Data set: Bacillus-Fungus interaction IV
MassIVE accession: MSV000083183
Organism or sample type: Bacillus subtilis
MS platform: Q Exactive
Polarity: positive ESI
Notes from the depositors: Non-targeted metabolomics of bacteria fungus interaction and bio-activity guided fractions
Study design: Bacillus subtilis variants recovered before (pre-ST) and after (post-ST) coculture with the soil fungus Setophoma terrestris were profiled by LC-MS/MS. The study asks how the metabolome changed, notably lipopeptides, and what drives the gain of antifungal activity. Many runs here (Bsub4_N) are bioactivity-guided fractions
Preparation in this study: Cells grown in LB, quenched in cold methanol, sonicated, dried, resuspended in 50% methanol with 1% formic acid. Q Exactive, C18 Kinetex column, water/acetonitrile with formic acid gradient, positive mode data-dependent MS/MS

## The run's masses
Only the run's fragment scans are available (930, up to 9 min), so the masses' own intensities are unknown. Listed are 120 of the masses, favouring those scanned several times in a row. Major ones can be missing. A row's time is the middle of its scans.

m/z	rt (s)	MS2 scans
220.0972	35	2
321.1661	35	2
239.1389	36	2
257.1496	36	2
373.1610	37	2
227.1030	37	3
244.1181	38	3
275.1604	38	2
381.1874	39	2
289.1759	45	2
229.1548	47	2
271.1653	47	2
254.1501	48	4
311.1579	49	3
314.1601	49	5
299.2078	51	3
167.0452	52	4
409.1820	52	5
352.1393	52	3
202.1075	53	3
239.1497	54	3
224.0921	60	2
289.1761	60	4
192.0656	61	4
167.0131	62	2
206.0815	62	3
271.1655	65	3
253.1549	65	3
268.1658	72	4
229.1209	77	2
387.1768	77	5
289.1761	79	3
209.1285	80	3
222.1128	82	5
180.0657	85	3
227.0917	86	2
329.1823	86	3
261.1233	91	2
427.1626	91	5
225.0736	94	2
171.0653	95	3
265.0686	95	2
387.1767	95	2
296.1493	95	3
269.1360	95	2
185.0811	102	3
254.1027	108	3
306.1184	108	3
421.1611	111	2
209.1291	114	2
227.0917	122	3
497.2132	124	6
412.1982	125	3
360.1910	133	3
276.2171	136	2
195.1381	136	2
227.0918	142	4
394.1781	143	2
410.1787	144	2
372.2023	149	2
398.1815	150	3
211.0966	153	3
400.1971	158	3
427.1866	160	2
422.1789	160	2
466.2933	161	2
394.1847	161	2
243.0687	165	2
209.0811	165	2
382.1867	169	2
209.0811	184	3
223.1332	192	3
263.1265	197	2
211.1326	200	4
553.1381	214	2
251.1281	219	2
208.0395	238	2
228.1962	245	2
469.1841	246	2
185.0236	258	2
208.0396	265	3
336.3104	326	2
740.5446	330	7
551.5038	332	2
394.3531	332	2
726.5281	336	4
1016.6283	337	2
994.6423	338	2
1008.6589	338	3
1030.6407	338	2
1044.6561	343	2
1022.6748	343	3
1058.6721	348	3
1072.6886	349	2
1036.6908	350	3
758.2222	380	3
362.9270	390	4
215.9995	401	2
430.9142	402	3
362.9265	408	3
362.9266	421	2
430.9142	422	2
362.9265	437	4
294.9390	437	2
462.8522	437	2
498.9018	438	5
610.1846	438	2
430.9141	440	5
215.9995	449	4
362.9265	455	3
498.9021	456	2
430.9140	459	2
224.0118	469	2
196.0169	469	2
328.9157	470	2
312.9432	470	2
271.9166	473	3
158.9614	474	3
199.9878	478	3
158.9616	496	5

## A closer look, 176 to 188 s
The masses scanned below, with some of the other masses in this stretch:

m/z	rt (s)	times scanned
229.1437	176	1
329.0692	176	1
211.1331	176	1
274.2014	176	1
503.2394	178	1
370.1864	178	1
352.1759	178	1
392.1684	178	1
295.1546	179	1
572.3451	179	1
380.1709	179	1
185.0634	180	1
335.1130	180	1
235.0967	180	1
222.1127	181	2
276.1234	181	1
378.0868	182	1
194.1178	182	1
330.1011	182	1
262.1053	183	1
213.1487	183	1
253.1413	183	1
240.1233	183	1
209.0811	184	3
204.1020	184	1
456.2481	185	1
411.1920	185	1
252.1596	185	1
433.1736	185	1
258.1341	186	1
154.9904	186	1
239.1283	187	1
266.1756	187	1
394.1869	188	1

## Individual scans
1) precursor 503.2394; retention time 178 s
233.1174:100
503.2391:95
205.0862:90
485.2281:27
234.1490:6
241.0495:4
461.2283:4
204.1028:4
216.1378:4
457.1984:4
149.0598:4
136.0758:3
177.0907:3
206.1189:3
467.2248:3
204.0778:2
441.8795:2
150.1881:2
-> Best ion formula, uncertain: C26H35N2O8+. (p = 0.78).
Peaks: 204.1028: C12H14NO2+ | 205.0862: C12H13O3+ | 233.1174: C14H17O3+ | 234.1490: C14H20NO2+ | 241.0495: C14H9O4+ | 461.2283: C24H33N2O7+ loss of C2H2O | 485.2281: C26H33N2O7+ loss of H2O | 503.2391: precursor

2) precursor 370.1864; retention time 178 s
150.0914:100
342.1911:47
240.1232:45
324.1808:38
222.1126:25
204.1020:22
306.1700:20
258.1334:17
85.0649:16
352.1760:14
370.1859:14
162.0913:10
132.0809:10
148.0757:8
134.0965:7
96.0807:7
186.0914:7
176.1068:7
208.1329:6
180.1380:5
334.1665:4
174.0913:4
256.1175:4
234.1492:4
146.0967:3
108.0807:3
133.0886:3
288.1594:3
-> Ion C18H28NO7+, likely [M+H]+ of C18H27NO7; structure open. (p = 0.83).
Peaks: 85.0649: C5H9O+ | 96.0807: C6H10N+ | 132.0809: C9H10N+ | 134.0965: C9H12N+ | 148.0757: C9H10NO+ | 150.0914: C9H12NO+ | 162.0913: C10H12NO+ | 176.1068: C11H14NO+ loss of C7H14O6 | 180.1380: C11H18NO+ loss of C7H10O6 | 186.0914: C12H12NO+ | 204.1020: C12H14NO2+ loss of C6H14O5 | 208.1329: C12H18NO2+ loss of C6H10O5 | 222.1126: C12H16NO3+ loss of C6H12O4 | 240.1232: C12H18NO4+ loss of C6H10O3 | 258.1334: C12H20NO5+ loss of C6H8O2 | 306.1700: C17H24NO4+ loss of CH2O2 + H2O | 324.1808: C17H26NO5+ loss of CH2O2 | 334.1665: C18H24NO5+ loss of 2 H2O | 342.1911: C17H28NO6+ loss of CO | 352.1760: C18H26NO6+ loss of H2O | 370.1859: precursor

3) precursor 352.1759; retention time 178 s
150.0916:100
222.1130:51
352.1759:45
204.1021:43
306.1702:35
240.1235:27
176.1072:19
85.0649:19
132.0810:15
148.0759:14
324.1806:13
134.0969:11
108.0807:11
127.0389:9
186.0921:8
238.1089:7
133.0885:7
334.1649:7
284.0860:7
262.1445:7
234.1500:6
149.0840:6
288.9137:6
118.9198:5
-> Elutes with scan 2, and the two masses fit one molecule, C18H27NO7, as [M+H]+ there and [M+H-H2O]+ here. So this ion is probably C18H26NO6+.
Peaks: 85.0649: C5H9O+ | 108.0807: C7H10N+ | 127.0389: C6H7O3+ | 132.0810: C9H10N+ | 134.0969: C9H12N+ | 148.0759: C9H10NO+ | 150.0916: C9H12NO+ | 176.1072: C11H14NO+ loss of C7H12O5 | 186.0921: C12H12NO+ loss of C6H14O5 | 204.1021: C12H14NO2+ loss of C6H12O4 | 222.1130: C12H16NO3+ loss of C6H10O3 | 234.1500: C14H20NO2+ loss of C4H6O4 | 240.1235: C12H18NO4+ loss of C6H8O2 | 262.1445: C15H20NO3+ loss of C3H6O3 | 306.1702: C17H24NO4+ loss of CH2O2 | 324.1806: C17H26NO5+ loss of CO | 334.1649: C18H24NO5+ loss of H2O | 352.1759: precursor

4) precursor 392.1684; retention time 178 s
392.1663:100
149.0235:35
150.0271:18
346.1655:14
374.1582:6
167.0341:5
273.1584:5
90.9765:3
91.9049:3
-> Comes out with scan 2, and together they fit one molecule, C18H27NO7, as [M+H]+ there and [M+Na]+ here. That would make the ion C18H27NNaO7+.
Peaks: 149.0235: C8H5O3+ | 167.0341: C8H7O4+ | 374.1582: C18H25NNaO6+ loss of H2O | 392.1663: precursor

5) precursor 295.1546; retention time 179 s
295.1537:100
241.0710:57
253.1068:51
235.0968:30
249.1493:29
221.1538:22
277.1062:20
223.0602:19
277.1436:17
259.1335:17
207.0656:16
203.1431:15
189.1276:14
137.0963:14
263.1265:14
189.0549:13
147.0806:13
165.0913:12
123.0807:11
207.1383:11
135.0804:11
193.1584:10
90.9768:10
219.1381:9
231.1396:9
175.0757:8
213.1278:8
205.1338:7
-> Ion formula C16H23O5+; adduct and structure open. (p = 0.91).
Peaks: 123.0807: C8H11O+ loss of C8H12O4 | 135.0804: C9H11O+ loss of C7H12O4 | 137.0963: C9H13O+ loss of C7H10O4 | 147.0806: C10H11O+ loss of C6H12O4 | 165.0913: C10H13O2+ loss of C6H10O3 | 175.0757: C11H11O2+ loss of C5H12O3 | 189.1276: C13H17O+ loss of C3H6O4 | 193.1584: C13H21O+ loss of C3H2O4 | 203.1431: C14H19O+ loss of C2H4O4 | 207.0656: C11H11O4+ loss of C5H12O | 207.1383: C13H19O2+ loss of C3H4O3 | 213.1278: C15H17O+ | 219.1381: C14H19O2+ loss of C2H4O3 | 221.1538: C14H21O2+ loss of C2H2O3 | 223.0602: C11H11O5+ loss of C5H12 | 235.0968: C13H15O4+ loss of C3H8O | 249.1493: C15H21O3+ loss of CH2O2 | 253.1068: C13H17O5+ loss of C3H6 | 259.1335: C16H19O3+ loss of 2 H2O | 277.1436: C16H21O4+ loss of H2O | 295.1537: precursor

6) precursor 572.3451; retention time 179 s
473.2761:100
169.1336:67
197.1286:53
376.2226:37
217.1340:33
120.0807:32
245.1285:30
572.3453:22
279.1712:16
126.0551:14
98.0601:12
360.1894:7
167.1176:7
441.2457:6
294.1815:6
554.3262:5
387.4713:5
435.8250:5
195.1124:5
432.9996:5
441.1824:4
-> Tentatively CC(C)CC(NC(=O)C(Cc1ccccc1)NC(=O)C1CCCN1C(=O)C1CCCN1C(=O)C(N)C(C)C)C(=O)O or a related isomer (C30H45N5O6, [M+H]+). (p = 0.57).
Peaks: 98.0601: C5H8NO+ | 120.0807: C8H10N+ | 126.0551: C6H8NO2+ | 167.1176: C9H15N2O+ | 169.1336: C9H17N2O+ | 195.1124: C10H15N2O2+ | 197.1286: C10H17N2O2+ | 217.1340: C13H17N2O+ | 245.1285: C14H17N2O2+ | 279.1712: C15H23N2O3+ | 294.1815: C15H24N3O3+ | 360.1894: C14H26N5O6+ | 376.2226: C20H30N3O4+ loss of C10H16N2O2 | 473.2761: C25H37N4O5+ loss of C5H9NO | 572.3453: precursor

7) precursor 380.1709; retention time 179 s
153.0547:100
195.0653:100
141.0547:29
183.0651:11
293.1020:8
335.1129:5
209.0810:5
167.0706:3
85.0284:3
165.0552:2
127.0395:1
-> Best ion formula, uncertain: C19H26NO7+. (p = 0.58).
Peaks: 141.0547: C7H9O3+ | 153.0547: C8H9O3+ | 183.0651: C9H11O4+ loss of C10H15NO3 | 195.0653: C10H11O4+ loss of C9H15NO3 | 209.0810: C11H13O4+ loss of C8H13NO3 | 293.1020: C15H17O6+ loss of C4H9NO | 335.1129: C17H19O7+ loss of C2H7N

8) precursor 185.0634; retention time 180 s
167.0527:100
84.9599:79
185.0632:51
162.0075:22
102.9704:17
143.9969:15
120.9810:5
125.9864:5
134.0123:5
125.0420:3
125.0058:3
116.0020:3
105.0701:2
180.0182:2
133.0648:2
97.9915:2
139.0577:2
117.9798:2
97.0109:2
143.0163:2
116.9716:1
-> Best ion formula, uncertain: C9H13O2S+. Another ion of the same compound would help confirm this.

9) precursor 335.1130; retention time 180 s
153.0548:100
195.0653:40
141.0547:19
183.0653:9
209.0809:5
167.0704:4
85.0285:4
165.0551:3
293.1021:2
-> Ion C17H19O7+, likely [M+H]+ of C17H18O7; structure open. (p = 0.98).
Peaks: 141.0547: C7H9O3+ loss of C10H10O4 | 153.0548: C8H9O3+ loss of C9H10O4 | 167.0704: C9H11O3+ loss of C8H8O4 | 183.0653: C9H11O4+ loss of C8H8O3 | 195.0653: C10H11O4+ loss of C7H8O3 | 209.0809: C11H13O4+ loss of C6H6O3

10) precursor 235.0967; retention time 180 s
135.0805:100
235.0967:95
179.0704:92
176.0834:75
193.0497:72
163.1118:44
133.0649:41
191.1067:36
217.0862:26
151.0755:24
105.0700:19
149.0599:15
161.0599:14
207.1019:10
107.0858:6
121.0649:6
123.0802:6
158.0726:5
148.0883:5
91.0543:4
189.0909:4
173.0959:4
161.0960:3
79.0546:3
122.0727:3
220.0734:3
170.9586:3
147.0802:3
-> Ion formula C13H15O4+; adduct and structure open. (p = 1.00).
Peaks: 91.0543: C7H7+ loss of C6H8O4 | 105.0700: C8H9+ loss of C5H6O4 | 107.0858: C8H11+ loss of C5H4O4 | 121.0649: C8H9O+ loss of C5H6O3 | 123.0802: C8H11O+ loss of C5H4O3 | 133.0649: C9H9O+ loss of C4H6O3 | 135.0805: C9H11O+ loss of C4H4O3 | 149.0599: C9H9O2+ loss of C4H6O2 | 151.0755: C9H11O2+ loss of C4H4O2 | 161.0599: C10H9O2+ loss of C3H6O2 | 163.1118: C11H15O+ loss of C2O3 | 176.0834: C11H12O2+• | 179.0704: C10H11O3+ loss of C3H4O | 191.1067: C12H15O2+ loss of CO2 | 193.0497: C10H9O4+ loss of C3H6 | 207.1019: C12H15O3+ loss of CO | 217.0862: C13H13O3+ loss of H2O | 235.0967: precursor

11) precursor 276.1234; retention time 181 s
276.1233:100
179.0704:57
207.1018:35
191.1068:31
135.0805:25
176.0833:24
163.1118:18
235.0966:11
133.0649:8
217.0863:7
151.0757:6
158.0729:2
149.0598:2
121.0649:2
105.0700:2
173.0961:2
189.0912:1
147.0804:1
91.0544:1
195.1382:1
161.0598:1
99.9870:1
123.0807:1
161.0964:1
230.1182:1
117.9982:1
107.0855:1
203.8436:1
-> Ion formula C15H18NO4+; adduct and structure open. (p = 0.97).
Peaks: 133.0649: C9H9O+ loss of C6H9NO3 | 135.0805: C9H11O+ loss of C6H7NO3 | 151.0757: C9H11O2+ loss of C6H7NO2 | 163.1118: C11H15O+ loss of C4H3NO3 | 176.0833: C11H12O2+• | 179.0704: C10H11O3+ loss of C5H7NO | 191.1068: C12H15O2+ loss of C3H3NO2 | 207.1018: C12H15O3+ loss of C3H3NO | 217.0863: C13H13O3+ loss of C2H5NO | 235.0966: C13H15O4+ loss of C2H3N | 276.1233: precursor

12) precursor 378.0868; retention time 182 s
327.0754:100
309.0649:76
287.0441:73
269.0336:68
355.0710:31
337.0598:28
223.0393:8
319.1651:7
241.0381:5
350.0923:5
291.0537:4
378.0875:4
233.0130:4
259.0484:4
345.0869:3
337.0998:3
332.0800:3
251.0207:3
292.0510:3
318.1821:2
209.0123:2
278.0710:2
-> Reads as metal adduct ion. (p = 0.52)

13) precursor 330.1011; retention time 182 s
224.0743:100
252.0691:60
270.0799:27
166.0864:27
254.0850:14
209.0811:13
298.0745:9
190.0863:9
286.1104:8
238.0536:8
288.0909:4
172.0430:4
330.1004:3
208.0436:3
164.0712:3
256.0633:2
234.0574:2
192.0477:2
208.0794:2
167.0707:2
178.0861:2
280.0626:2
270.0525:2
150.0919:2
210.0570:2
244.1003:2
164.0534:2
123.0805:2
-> Ion C14H20NO6S+, likely [M+H]+ of C14H19NO6S; structure open. (p = 0.93).
Peaks: 166.0864: C9H12NO2+ loss of C5H8O4S | 190.0863: C11H12NO2+ loss of C3H8O4S | 209.0811: C11H13O4+ loss of C3H7NO2S | 224.0743: C11H14NO2S+ loss of C3H6O4 | 238.0536: C11H12NO3S+ loss of C3H8O3 | 252.0691: C12H14NO3S+ loss of C2H6O3 | 254.0850: C12H16NO3S+ loss of C2H4O3 | 270.0799: C12H16NO4S+ loss of C2H4O2 | 286.1104: C13H20NO4S+ loss of CO2 | 288.0909: C12H18NO5S+ loss of C2H2O | 298.0745: C13H16NO5S+ loss of CH4O | 330.1004: precursor

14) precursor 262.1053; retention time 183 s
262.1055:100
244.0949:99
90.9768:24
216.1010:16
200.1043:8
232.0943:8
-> Ion C12H17NNaO4+, likely [M+Na]+ of C12H17NO4; structure open. (p = 0.97).
Possible structures for C12H17NO4 [M+Na]+ (probability): 1-(5-carboxypentyl)pyrraline, O=Cc1ccc(CO)n1CCCCCC(=O)O (0.05) | CC(NC(Cc1ccccc1)C(=O)O)C(O)O (0.05) | not listed (0.90)
Peaks: 200.1043: C11H15NNaO+ loss of CH2O3 | 232.0943: C11H15NNaO3+ loss of CH2O | 244.0949: C12H15NNaO3+ loss of H2O | 262.1055: precursor

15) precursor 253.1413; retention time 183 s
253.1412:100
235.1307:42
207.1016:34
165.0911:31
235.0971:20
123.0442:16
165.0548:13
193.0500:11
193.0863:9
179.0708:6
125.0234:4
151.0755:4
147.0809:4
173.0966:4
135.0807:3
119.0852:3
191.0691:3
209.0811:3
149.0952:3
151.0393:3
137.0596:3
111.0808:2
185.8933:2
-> Losses from the precursor: H2O to 235.1307. Low-mass fragments fit 119.0852 C9H11+.

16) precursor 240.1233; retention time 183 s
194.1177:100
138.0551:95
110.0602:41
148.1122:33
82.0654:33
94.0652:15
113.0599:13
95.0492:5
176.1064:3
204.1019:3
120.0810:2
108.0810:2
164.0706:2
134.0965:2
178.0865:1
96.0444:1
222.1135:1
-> Comes out with scan 14, and together they fit one molecule, C12H17NO4, as [M+Na]+ there and [M+H]+ here. So this ion is probably C12H18NO4+.
Peaks: 82.0654: C5H8N+ loss of C7H10O4 | 94.0652: C6H8N+ loss of C6H10O4 | 95.0492: C6H7O+ loss of C6H11NO3 | 110.0602: C6H8NO+ loss of C6H10O3 | 113.0599: C6H9O2+ loss of C6H9NO2 | 138.0551: C7H8NO2+ loss of C5H10O2 | 148.1122: C10H14N+ loss of C2H4O4 | 194.1177: C11H16NO2+ loss of CH2O2

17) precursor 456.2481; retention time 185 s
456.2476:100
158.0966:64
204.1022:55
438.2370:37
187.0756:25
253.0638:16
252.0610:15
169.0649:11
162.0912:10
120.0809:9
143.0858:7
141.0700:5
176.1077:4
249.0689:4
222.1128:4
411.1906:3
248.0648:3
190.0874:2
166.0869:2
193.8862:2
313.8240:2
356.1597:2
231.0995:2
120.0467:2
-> Losses from the precursor: H2O to 438.2370. Low-mass fragments fit 158.0966 C11H12N+, 143.0858 C11H11+, 141.0700 C11H9+, 120.0809 C8H10N+.

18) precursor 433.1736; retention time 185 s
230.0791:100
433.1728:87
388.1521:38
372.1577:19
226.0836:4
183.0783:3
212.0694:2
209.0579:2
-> Ion C23H26N2NaO5+, likely [M+Na]+ of C23H26N2O5; structure open. (p = 0.87).
Possible structures for C23H26N2O5 [M+Na]+ (probability): Quinaprilat, CC(NC(CCc1ccccc1)C(=O)O)C(=O)N1Cc2ccccc2CC1C(=O)O (0.14) | not listed (0.86)
Peaks: 226.0836: C12H13NNaO2+ | 230.0791: C11H13NNaO3+ | 372.1577: C22H23NNaO3+ loss of CH3NO2 | 388.1521: C22H23NNaO4+ loss of CH3NO | 433.1728: precursor

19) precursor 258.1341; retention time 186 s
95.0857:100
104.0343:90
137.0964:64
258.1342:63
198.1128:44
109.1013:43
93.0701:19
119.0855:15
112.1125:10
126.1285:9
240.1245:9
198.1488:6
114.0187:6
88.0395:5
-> Ion C12H20NO5+, likely [M+H]+ of C12H19NO5; structure open. (p = 0.87).
Peaks: 88.0395: C3H6NO2+ loss of C9H14O3 | 93.0701: C7H9+ loss of C5H11NO5 | 95.0857: C7H11+ loss of C5H9NO5 | 104.0343: C3H6NO3+ loss of C9H14O2 | 109.1013: C8H13+ loss of C4H7NO5 | 112.1125: C7H14N+ loss of C5H6O5 | 114.0187: C4H4NO3+ loss of C8H16O2 | 119.0855: C9H11+ loss of C3H9NO5 | 126.1285: C8H16N+ loss of C4H4O5 | 137.0964: C9H13O+ loss of C3H7NO4 | 198.1128: C10H16NO3+ loss of C2H4O2 | 258.1342: precursor

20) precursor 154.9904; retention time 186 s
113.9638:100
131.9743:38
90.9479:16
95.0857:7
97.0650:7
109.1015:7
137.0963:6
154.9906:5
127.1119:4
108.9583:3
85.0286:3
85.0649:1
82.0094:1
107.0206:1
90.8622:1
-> Reads as iron adduct ion (FeC4H7N2O+). (p = 0.92)

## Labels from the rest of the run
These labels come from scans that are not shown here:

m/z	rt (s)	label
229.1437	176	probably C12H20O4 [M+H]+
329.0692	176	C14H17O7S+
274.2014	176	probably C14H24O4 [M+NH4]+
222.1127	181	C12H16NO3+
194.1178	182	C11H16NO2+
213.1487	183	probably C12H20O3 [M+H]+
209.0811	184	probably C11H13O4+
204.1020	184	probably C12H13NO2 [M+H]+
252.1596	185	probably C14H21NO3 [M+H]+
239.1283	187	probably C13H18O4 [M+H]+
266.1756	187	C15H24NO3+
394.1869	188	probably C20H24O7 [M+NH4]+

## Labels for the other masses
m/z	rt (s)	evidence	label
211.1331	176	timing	probably [M+H-H2O]+ of the molecule that gives 229.1437 (C12H20O4)
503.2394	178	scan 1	tentatively C26H35N2O8+
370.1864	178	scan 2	probably C18H27NO7 [M+H]+
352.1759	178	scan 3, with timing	probably [M+H-H2O]+ of the molecule that gives 370.1864 (C18H27NO7)
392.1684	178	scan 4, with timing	probably [M+Na]+ of the molecule that gives 370.1864 (C18H27NO7)
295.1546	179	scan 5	C16H23O5+
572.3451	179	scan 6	tentatively CC(C)CC(NC(=O)C(Cc1ccccc1)NC(=O)C1CCCN1C(=O)C1CCCN1C(=O)C(N)C(C)C)C(=O)O or an isomer, C30H45N5O6 [M+H]+
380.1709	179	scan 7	tentatively C19H26NO7+
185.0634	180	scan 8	tentatively C9H13O2S+
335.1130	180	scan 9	probably C17H18O7 [M+H]+
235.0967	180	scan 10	C13H15O4+
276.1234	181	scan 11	C15H18NO4+
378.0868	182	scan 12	probably a metal adduct ion
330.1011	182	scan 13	probably C14H19NO6S [M+H]+
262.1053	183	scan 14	probably C12H17NO4 [M+Na]+
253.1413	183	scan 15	unknown
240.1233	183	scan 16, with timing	probably [M+H]+ of the molecule that gives 262.1053 (C12H17NO4)
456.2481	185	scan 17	unknown
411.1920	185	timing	probably [M+H]+ of the molecule that gives 433.1736 (C23H26N2O5)
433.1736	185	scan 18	probably C23H26N2O5 [M+Na]+
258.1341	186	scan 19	probably C12H19NO5 [M+H]+
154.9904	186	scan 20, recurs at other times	probably an iron adduct ion (perhaps background, or a peak's tail)

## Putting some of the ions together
- At 176 s, 2 masses probably come from one molecule, C12H20O4: 229.1437 [M+H]+ and 211.1331 [M+H-H2O]+.
- At 178 s, 3 masses probably come from one molecule, C18H27NO7: 370.1864 [M+H]+, 392.1684 [M+Na]+ and 352.1759 [M+H-H2O]+.
- At 183 s, 2 masses probably come from one molecule, C12H17NO4: 262.1053 [M+Na]+ and 240.1233 [M+H]+.
- At 185 s, 2 masses probably come from one molecule, C23H26N2O5: 433.1736 [M+Na]+ and 411.1920 [M+H]+.